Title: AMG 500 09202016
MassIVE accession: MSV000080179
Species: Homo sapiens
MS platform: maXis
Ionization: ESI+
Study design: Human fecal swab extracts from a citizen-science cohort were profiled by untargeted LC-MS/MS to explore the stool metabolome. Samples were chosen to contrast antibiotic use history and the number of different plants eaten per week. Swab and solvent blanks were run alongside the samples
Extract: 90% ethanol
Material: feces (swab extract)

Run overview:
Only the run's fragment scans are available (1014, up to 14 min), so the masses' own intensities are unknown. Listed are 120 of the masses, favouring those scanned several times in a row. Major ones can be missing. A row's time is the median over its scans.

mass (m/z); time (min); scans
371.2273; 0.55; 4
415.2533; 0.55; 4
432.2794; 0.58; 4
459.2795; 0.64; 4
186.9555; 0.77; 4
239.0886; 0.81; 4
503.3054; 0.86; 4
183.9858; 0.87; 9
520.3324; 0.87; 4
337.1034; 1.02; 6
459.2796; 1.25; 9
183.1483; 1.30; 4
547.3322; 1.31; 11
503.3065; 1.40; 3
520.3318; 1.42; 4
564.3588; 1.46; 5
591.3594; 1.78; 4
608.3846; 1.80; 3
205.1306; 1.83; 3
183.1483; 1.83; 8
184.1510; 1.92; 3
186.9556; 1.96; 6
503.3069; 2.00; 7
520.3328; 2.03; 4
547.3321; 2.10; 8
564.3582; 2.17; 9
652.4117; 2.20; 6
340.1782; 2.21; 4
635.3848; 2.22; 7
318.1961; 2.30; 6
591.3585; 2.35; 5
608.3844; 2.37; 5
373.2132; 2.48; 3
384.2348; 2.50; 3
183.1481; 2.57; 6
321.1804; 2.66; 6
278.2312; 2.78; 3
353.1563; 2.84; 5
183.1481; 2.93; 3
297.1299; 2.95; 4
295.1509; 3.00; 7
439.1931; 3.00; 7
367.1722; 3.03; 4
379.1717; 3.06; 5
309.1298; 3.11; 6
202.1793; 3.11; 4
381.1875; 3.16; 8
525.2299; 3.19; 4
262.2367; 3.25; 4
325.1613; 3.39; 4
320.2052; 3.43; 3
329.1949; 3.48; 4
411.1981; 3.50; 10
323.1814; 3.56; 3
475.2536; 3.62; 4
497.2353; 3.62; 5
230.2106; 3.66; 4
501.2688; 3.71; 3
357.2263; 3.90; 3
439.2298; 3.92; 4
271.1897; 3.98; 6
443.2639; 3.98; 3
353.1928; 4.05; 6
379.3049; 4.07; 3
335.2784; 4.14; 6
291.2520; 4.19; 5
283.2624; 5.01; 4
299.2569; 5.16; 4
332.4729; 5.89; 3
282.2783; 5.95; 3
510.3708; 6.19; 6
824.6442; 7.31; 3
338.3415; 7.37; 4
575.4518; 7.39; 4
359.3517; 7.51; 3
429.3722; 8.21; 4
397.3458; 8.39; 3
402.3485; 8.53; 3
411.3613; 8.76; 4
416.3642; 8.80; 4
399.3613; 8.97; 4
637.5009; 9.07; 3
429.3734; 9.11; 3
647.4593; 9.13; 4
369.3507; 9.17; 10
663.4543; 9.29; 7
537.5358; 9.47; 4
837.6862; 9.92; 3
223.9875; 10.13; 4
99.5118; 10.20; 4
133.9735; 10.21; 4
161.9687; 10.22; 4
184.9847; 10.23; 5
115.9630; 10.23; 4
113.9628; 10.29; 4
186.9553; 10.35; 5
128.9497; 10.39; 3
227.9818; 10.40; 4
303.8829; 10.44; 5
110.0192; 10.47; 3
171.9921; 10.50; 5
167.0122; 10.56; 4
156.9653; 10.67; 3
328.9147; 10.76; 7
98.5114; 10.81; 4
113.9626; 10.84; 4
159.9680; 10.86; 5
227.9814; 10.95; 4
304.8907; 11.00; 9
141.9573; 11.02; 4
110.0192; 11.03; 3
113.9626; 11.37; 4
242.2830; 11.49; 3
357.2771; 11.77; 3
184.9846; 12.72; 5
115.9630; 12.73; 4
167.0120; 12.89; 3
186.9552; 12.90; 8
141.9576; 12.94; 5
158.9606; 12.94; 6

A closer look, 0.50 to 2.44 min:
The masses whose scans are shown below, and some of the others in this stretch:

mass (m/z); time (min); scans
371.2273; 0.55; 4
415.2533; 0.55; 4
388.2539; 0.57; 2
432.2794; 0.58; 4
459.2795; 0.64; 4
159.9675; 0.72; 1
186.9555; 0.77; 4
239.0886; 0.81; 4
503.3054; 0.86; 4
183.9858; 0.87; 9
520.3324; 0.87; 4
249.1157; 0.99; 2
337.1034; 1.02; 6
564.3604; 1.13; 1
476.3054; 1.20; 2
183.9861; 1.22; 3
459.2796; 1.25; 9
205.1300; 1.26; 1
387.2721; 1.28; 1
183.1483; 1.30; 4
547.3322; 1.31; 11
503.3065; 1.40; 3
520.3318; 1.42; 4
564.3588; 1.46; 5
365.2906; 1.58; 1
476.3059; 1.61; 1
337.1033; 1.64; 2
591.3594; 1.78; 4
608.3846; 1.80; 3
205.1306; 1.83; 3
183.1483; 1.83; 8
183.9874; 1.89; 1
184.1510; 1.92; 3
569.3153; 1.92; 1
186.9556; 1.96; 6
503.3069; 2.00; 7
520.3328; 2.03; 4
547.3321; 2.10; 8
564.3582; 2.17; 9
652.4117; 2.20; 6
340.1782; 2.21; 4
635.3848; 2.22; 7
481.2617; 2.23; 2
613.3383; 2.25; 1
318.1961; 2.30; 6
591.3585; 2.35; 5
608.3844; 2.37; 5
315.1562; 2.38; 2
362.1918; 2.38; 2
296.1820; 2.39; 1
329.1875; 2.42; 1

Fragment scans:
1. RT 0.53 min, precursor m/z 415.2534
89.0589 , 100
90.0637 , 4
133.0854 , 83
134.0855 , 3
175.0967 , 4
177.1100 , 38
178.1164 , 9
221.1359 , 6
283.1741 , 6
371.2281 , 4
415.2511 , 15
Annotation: Nonaethylene glycol, C18H38O10, [M+H]+, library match (level 2). SMILES OCCOCCOCCOCCOCCOCCOCCOCCOCCO

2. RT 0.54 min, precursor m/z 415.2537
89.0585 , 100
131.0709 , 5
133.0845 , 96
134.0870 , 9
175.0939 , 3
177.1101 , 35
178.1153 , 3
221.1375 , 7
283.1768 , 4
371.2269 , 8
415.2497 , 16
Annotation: Peaks explained: 371.2269 C16H35O9+, 221.1375 C10H21O5+, 177.1101 C8H17O4+, 133.0845 C6H13O3+, 89.0585 C4H9O2+. Neutral formula C18H38O10 ([M+H]+); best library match Nonaethylene glycol, SMILES OCCOCCOCCOCCOCCOCCOCCOCCOCCO. No standard was run, so an isomer is possible.

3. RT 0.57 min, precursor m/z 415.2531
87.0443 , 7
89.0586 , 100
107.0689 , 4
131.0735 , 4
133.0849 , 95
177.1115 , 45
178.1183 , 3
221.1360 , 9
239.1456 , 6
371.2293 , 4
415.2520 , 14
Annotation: Assigned product ions: 177.1115 C8H17O4+, 133.0849 C6H13O3+, 89.0586 C4H9O2+. Neutral formula C18H38O10 ([M+H]+); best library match Nonaethylene glycol, SMILES OCCOCCOCCOCCOCCOCCOCCOCCOCCO.

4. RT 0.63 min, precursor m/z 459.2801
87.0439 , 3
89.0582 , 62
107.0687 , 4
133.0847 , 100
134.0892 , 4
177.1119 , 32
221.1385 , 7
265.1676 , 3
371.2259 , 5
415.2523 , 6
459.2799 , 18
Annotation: Fragment formulas: 177.1119 C8H17O4+, 133.0847 C6H13O3+, 89.0582 C4H9O2+. Tentative: decaethylene glycol (C20H42O11, [M+H]+), OCCOCCOCCOCCOCCOCCOCCOCCOCCOCCO, or a close isomer.

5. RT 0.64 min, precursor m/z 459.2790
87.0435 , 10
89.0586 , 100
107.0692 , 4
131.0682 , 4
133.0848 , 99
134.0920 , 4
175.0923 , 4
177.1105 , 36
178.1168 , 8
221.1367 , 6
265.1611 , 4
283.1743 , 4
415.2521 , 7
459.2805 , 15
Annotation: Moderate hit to decaethylene glycol, OCCOCCOCCOCCOCCOCCOCCOCCOCCOCCO; C20H42O11 as [M+H]+. The formula is firmer than the structure.

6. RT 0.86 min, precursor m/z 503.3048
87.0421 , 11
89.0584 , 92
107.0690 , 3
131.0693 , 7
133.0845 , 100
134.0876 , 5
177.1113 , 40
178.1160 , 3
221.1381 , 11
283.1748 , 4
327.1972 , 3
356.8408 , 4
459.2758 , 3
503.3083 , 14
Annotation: Neutral formula C22H46O12 ([M+H]+); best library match undecaethylene glycol, SMILES OCCOCCOCCOCCOCCOCCOCCOCCOCCOCCOCCO.

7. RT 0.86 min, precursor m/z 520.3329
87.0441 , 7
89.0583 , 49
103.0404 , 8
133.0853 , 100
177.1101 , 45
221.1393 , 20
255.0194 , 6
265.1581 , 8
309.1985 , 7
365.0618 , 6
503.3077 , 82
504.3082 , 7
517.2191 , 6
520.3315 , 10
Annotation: Elutes with scan 6, and the two masses fit one molecule, C22H46O12, as [M+H]+ there and [M+NH4]+ here. That would make the ion C22H50NO12+.

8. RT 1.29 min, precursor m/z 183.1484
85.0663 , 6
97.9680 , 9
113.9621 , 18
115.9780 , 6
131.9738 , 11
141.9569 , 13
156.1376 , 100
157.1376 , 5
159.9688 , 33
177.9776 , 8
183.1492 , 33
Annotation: Likely formula C10H18N2O ([M+H]+, ion C10H19N2O+). (p = 0.92)

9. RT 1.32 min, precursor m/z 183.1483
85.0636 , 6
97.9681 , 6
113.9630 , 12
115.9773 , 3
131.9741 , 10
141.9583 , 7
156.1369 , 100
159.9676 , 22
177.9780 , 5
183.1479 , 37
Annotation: Fragment formulas: 156.1369 C9H18NO+, 85.0636 C5H9O+. Likely formula C10H18N2O ([M+H]+, ion C10H19N2O+). (p = 0.92)

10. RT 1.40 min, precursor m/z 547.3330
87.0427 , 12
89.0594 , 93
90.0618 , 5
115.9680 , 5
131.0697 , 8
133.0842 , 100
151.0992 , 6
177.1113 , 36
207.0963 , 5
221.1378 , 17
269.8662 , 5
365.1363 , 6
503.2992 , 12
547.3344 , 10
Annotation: Ion formula C24H51O13+; adduct and structure open. (p = 0.99) Likely class: Organooxygen compounds.

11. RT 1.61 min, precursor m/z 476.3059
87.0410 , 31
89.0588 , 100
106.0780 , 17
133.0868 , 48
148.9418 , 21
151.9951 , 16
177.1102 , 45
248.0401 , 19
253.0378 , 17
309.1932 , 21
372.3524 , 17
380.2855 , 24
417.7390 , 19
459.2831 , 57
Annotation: Best ion formula, uncertain: C20H46NO11+.

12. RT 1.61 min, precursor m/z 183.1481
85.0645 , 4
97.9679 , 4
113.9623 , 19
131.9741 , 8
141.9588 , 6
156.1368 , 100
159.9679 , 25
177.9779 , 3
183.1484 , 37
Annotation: Likely formula C10H18N2O ([M+H]+, ion C10H19N2O+). (p = 0.92)

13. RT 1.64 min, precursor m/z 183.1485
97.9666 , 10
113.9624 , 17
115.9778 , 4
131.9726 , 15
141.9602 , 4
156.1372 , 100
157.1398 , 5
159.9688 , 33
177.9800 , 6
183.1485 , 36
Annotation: Likely formula C10H18N2O ([M+H]+, ion C10H19N2O+). (p = 0.91)

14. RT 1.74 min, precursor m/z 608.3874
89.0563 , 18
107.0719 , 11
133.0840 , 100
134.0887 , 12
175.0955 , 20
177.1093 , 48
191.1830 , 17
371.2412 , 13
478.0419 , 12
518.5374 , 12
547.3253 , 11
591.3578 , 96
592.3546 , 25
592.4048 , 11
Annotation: C26H54O14, seen as [M+NH4]+; assigned to HO-PEG13-OH, OCCOCCOCCOCCOCCOCCOCCOCCOCCOCCOCCOCCOCCO. (p = 0.92). Likely class: Organooxygen compounds.
Candidates for C26H54O14 [M+NH4]+, with the chance of each:
  HO-PEG13-OH, OCCOCCOCCOCCOCCOCCOCCOCCOCCOCCOCCOCCOCCO 92%
  something else 8%

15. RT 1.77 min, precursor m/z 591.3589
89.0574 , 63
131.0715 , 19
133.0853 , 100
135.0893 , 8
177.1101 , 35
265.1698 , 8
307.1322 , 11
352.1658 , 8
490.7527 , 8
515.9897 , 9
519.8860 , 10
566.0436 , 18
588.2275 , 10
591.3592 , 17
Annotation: Comes out with scan 14, and together they fit one molecule, C26H54O14, as [M+NH4]+ there and [M+H]+ here. Assigned product ions: 307.1322 C20H19O3+, 177.1101 C8H17O4+, 133.0853 C6H13O3+. [M+H]+ of C26H54O14, probably HO-PEG13-OH, OCCOCCOCCOCCOCCOCCOCCOCCOCCOCCOCCOCCOCCO. (p = 0.83).
Candidates for C26H54O14 [M+H]+, with the chance of each:
  HO-PEG13-OH, OCCOCCOCCOCCOCCOCCOCCOCCOCCOCCOCCOCCOCCO 83%
  something else 17%

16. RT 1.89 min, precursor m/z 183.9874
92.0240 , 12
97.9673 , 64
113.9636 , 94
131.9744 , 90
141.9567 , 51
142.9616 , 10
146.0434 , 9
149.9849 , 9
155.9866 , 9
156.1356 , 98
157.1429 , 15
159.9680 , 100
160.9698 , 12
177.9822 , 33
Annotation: Likely inorganic or metal-containing ion. (p = 0.80)

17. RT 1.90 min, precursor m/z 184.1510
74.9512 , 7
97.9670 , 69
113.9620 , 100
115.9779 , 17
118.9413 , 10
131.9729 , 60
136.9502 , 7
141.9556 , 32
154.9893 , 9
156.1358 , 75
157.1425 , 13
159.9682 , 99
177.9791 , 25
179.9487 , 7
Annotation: Likely inorganic or metal-containing ion. (p = 0.80)

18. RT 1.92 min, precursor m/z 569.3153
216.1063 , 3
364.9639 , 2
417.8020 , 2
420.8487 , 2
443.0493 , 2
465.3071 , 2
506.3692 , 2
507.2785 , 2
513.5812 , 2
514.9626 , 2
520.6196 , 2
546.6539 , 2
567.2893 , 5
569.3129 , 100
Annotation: Best ion formula, uncertain: C24H50NaO13+. This ion alone may not settle the call.

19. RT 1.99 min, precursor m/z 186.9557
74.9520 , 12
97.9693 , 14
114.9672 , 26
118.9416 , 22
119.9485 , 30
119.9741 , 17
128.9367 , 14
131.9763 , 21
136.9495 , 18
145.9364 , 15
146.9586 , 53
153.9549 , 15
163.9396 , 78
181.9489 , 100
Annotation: Likely inorganic or metal-containing ion. (p = 0.80)

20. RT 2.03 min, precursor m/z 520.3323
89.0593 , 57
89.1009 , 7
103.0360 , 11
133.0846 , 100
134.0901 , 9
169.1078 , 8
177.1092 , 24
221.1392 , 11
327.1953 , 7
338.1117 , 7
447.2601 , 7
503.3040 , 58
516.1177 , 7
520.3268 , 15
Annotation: [M+NH4]+ of C22H46O12, probably undecaethylene glycol, OCCOCCOCCOCCOCCOCCOCCOCCOCCOCCOCCO. A better scan would help confirm this. (p = 0.78).
Candidates for C22H46O12 [M+NH4]+, with the chance of each:
  undecaethylene glycol, OCCOCCOCCOCCOCCOCCOCCOCCOCCOCCOCCO 78%
  something else 22%

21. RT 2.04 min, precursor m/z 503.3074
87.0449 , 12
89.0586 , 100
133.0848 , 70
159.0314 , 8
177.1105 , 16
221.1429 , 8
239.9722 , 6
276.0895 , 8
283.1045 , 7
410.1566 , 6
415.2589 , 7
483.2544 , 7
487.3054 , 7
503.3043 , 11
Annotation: Comes out with scan 20, and the two masses fit one molecule, C22H46O12, as [M+NH4]+ there and [M+H]+ here. The ion is then C22H47O12+.

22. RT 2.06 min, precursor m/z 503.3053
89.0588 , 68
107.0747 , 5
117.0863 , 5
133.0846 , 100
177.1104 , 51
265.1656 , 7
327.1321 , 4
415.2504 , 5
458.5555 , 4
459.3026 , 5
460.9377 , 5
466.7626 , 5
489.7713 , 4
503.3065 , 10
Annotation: Appears at about the same time as scan 20, and the two masses fit one molecule, C22H46O12, as [M+NH4]+ there and [M+H]+ here. [M+H]+ of C22H46O12, probably undecaethylene glycol, OCCOCCOCCOCCOCCOCCOCCOCCOCCOCCOCCO. (p = 0.78). Likely class: Organooxygen compounds. A better scan would help confirm this.
Candidates for C22H46O12 [M+H]+, with the chance of each:
  undecaethylene glycol, OCCOCCOCCOCCOCCOCCOCCOCCOCCOCCOCCO 78%
  something else 22%

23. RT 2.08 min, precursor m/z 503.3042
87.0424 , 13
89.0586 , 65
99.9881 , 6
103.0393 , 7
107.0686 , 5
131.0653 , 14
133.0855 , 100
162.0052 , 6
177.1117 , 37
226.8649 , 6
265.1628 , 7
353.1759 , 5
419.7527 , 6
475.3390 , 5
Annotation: Appears at about the same time as scan 20, and the two masses fit one molecule, C22H46O12, as [M+NH4]+ there and [M+H]+ here. Fragment formulas: 177.1117 C8H17O4+, 133.0855 C6H13O3+, 89.0586 C4H9O2+. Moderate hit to undecaethylene glycol, OCCOCCOCCOCCOCCOCCOCCOCCOCCOCCOCCO; C22H46O12 as [M+H]+. The formula is firmer than the structure.

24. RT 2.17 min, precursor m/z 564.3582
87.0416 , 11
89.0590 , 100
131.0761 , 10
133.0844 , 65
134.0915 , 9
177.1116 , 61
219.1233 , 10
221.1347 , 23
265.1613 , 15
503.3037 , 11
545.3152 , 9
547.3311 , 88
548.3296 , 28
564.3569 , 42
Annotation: Losses: H3N (ammonia) to 547.3311. Formula C24H50O13, ion [M+NH4]+. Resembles dodecaethylene glycol (C(COCCOCCOCCOCCOCCOCCOCCOCCO)OCCOCCOCCO) but not peak for peak; possibly an isomer.

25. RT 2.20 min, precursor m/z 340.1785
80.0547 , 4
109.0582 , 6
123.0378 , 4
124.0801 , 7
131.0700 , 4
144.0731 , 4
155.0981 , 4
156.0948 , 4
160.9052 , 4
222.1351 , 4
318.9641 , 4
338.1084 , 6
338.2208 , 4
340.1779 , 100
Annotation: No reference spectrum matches. Formula: undetermined. Small ions: 131.0700 C6H11O3+.

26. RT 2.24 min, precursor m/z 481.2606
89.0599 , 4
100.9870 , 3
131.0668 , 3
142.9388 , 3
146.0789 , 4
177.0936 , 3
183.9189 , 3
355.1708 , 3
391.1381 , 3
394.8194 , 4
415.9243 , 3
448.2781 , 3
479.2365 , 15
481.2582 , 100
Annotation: Ion formula C20H42NaO11+; adduct and structure open. This ion alone may not settle the call.

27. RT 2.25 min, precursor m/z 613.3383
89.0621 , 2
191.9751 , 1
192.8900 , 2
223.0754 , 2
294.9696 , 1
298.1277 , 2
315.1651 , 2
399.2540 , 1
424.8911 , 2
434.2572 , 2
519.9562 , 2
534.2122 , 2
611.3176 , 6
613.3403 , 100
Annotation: Ion formula C26H54NaO14+; adduct and structure open. This ion alone may not settle the call.

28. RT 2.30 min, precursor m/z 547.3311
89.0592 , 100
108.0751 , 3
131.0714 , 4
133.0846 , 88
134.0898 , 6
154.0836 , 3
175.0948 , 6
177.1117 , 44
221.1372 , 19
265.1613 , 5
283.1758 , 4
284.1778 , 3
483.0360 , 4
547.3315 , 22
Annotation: Comes out with scan 24, and together they fit one molecule, C24H50O13, as [M+NH4]+ there and [M+H]+ here. That would make the ion C24H51O13+.

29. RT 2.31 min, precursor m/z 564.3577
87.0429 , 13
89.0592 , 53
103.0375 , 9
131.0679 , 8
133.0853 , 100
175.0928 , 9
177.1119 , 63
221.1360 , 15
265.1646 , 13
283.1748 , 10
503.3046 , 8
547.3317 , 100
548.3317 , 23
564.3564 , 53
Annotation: Neutral losses: H3N (ammonia) to 547.3317. Tentative: dodecaethylene glycol (C24H50O13, [M+NH4]+), OCCOCCOCCOCCOCCOCCOCCOCCOCCOCCOCCOCCO, or a close isomer.

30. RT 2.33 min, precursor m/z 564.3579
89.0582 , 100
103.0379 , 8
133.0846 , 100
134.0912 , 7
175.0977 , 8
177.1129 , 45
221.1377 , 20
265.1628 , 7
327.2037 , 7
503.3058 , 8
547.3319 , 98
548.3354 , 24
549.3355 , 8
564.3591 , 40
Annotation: Ion formula C24H54NO13+; adduct and structure open. (p = 1.00) Likely class: Organooxygen compounds.

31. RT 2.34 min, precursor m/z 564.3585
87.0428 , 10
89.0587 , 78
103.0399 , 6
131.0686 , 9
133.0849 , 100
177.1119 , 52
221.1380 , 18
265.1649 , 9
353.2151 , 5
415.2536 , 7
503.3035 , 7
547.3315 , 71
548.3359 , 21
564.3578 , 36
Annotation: The precursor loses H3N (ammonia) to 547.3315. Level 3: C24H50O13 | [M+NH4]+ | dodecaethylene glycol or isomer | OCCOCCOCCOCCOCCOCCOCCOCCOCCOCCOCCOCCO

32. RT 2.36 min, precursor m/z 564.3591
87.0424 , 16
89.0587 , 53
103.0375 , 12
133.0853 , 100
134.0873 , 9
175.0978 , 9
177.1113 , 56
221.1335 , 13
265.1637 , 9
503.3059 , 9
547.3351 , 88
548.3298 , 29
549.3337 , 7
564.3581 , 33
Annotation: C24H50O13, seen as [M+NH4]+; assigned to dodecaethylene glycol, OCCOCCOCCOCCOCCOCCOCCOCCOCCOCCOCCOCCO. (p = 0.96).
Candidates for C24H50O13 [M+NH4]+, with the chance of each:
  dodecaethylene glycol, OCCOCCOCCOCCOCCOCCOCCOCCOCCOCCOCCOCCO 96%
  something else 4%

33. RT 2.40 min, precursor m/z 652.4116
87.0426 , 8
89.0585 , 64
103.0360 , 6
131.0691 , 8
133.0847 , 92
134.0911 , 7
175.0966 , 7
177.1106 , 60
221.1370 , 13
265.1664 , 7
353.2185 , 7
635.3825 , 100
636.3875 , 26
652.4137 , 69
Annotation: Fragments: 635.3825 C28H59O15+, 221.1370 C10H21O5+, 177.1106 C8H17O4+, 133.0847 C6H13O3+, 131.0691 C6H11O3+, 89.0585 C4H9O2+. Best formula C28H58O15 as [M+NH4]+; not identified further.

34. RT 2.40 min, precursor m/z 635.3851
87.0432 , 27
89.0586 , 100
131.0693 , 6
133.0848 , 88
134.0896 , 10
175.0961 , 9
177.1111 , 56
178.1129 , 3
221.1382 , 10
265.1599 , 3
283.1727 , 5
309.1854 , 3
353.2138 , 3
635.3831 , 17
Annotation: Elutes with scan 33, and together they fit one molecule, C28H58O15, as [M+NH4]+ there and [M+H]+ here. That would make the ion C28H59O15+.

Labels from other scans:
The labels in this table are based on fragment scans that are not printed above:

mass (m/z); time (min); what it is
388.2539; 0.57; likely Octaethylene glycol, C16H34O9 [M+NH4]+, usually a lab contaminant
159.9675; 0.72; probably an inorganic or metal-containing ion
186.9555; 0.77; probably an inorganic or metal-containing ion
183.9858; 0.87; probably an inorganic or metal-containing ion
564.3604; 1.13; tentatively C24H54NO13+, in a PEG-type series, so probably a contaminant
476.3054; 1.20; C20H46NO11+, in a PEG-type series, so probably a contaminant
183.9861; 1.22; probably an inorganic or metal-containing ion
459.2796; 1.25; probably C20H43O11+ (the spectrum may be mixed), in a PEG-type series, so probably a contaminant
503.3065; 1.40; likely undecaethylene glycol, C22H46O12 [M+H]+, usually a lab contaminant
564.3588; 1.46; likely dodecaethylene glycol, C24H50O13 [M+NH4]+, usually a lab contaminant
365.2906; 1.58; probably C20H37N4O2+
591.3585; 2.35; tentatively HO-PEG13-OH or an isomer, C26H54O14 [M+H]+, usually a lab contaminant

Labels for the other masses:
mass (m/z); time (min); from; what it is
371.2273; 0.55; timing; probably [M+H]+ of the molecule that gives 388.2539 (likely Octaethylene glycol), usually a lab contaminant
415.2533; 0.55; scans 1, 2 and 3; putatively Nonaethylene glycol, C18H38O10 [M+H]+, usually a lab contaminant
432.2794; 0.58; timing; probably [M+NH4]+ of the molecule that gives 415.2533 (putatively Nonaethylene glycol), usually a lab contaminant
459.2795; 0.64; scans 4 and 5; tentatively decaethylene glycol or an isomer, C20H42O11 [M+H]+, usually a lab contaminant
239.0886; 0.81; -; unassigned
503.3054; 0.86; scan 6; putatively undecaethylene glycol, C22H46O12 [M+H]+, usually a lab contaminant
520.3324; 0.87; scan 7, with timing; probably [M+NH4]+ of the molecule that gives 503.3054 (putatively undecaethylene glycol), usually a lab contaminant
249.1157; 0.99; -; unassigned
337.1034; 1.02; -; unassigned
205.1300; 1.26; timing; probably [M+Na]+ of the molecule that gives 183.1483 (C10H18N2O)
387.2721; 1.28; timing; probably [2M+Na]+ of the molecule that gives 183.1483 (C10H18N2O)
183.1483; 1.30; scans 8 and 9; probably C10H18N2O [M+H]+
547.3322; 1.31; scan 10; C24H51O13+, in a PEG-type series, so probably a contaminant
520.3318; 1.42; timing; probably [M+NH4]+ of the molecule that gives 503.3065 (likely undecaethylene glycol), usually a lab contaminant
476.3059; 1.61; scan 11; tentatively C20H46NO11+, in a PEG-type series, so probably a contaminant
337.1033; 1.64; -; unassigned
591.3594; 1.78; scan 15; likely HO-PEG13-OH, C26H54O14 [M+H]+, usually a lab contaminant
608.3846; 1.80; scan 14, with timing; probably [M+NH4]+ of the molecule that gives 591.3594 (likely HO-PEG13-OH), usually a lab contaminant
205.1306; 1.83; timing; probably [M+Na]+ of the molecule that gives 183.1483 (C10H18N2O)
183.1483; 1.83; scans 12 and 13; probably C10H18N2O [M+H]+
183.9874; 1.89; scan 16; probably an inorganic or metal-containing ion
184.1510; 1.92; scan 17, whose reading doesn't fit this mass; unassigned
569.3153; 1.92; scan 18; tentatively C24H50NaO13+
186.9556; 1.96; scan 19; probably an inorganic or metal-containing ion
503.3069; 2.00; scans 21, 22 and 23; likely undecaethylene glycol, C22H46O12 [M+H]+, usually a lab contaminant
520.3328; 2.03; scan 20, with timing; probably [M+NH4]+ of the molecule that gives 503.3069 (likely undecaethylene glycol), usually a lab contaminant
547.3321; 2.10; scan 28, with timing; probably [M+H]+ of the molecule that gives 564.3582 (dodecaethylene glycol), usually a lab contaminant
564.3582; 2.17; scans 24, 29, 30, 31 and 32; dodecaethylene glycol, C24H50O13 [M+NH4]+, usually a lab contaminant
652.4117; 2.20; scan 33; probably C28H58O15 [M+NH4]+, in a PEG-type series, so probably a contaminant
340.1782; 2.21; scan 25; unassigned
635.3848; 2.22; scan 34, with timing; probably [M+H]+ of the molecule that gives 652.4117 (C28H58O15), in a PEG-type series, so probably a contaminant
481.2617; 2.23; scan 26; probably C20H42NaO11+
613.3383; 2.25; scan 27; probably C26H54NaO14+
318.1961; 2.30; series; likely an ethoxylated polymer, in a series with steps of C2H4O
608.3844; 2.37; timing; probably [M+NH4]+ of the molecule that gives 591.3585 (tentatively HO-PEG13-OH or an isomer), usually a lab contaminant
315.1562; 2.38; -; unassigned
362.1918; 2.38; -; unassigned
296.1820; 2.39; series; likely an ethoxylated polymer, in a series with steps of C2H4O
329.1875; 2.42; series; likely an ethoxylated polymer, in a series with steps of C2H4O

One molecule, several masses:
- At 0.55 min, 2 masses probably come from one molecule, putatively Nonaethylene glycol (C18H38O10), usually a lab contaminant: 415.2533 [M+H]+ and 432.2794 [M+NH4]+.
- At 0.57 min, 2 masses probably come from one molecule, likely Octaethylene glycol (C16H34O9), usually a lab contaminant: 388.2539 [M+NH4]+ and 371.2273 [M+H]+.
- At 0.86 min, 2 masses probably come from one molecule, putatively undecaethylene glycol (C22H46O12), usually a lab contaminant: 503.3054 [M+H]+ and 520.3324 [M+NH4]+.
- At 1.30 min, 3 masses probably come from one molecule, C10H18N2O: 183.1483 [M+H]+, 205.1300 [M+Na]+ and 387.2721 [2M+Na]+.
- At 1.40 min, 2 masses probably come from one molecule, likely undecaethylene glycol (C22H46O12), usually a lab contaminant: 503.3065 [M+H]+ and 520.3318 [M+NH4]+.
- At 1.78 min, 2 masses probably come from one molecule, likely HO-PEG13-OH (C26H54O14), usually a lab contaminant: 591.3594 [M+H]+ and 608.3846 [M+NH4]+.
- At 1.83 min, 2 masses probably come from one molecule, C10H18N2O: 183.1483 [M+H]+ and 205.1306 [M+Na]+.
- At 2.00 min, 2 masses probably come from one molecule, likely undecaethylene glycol (C22H46O12), usually a lab contaminant: 503.3069 [M+H]+ and 520.3328 [M+NH4]+.
- At 2.17 min, 2 masses probably come from one molecule, dodecaethylene glycol (C24H50O13), usually a lab contaminant: 564.3582 [M+NH4]+ and 547.3321 [M+H]+.
- At 2.20 min, 2 masses probably come from one molecule, C28H58O15, in a PEG-type series, so probably a contaminant: 652.4117 [M+NH4]+ and 635.3848 [M+H]+.
- At 2.35 min, 2 masses probably come from one molecule, tentatively HO-PEG13-OH or an isomer (C26H54O14), usually a lab contaminant: 591.3585 [M+H]+ and 608.3844 [M+NH4]+.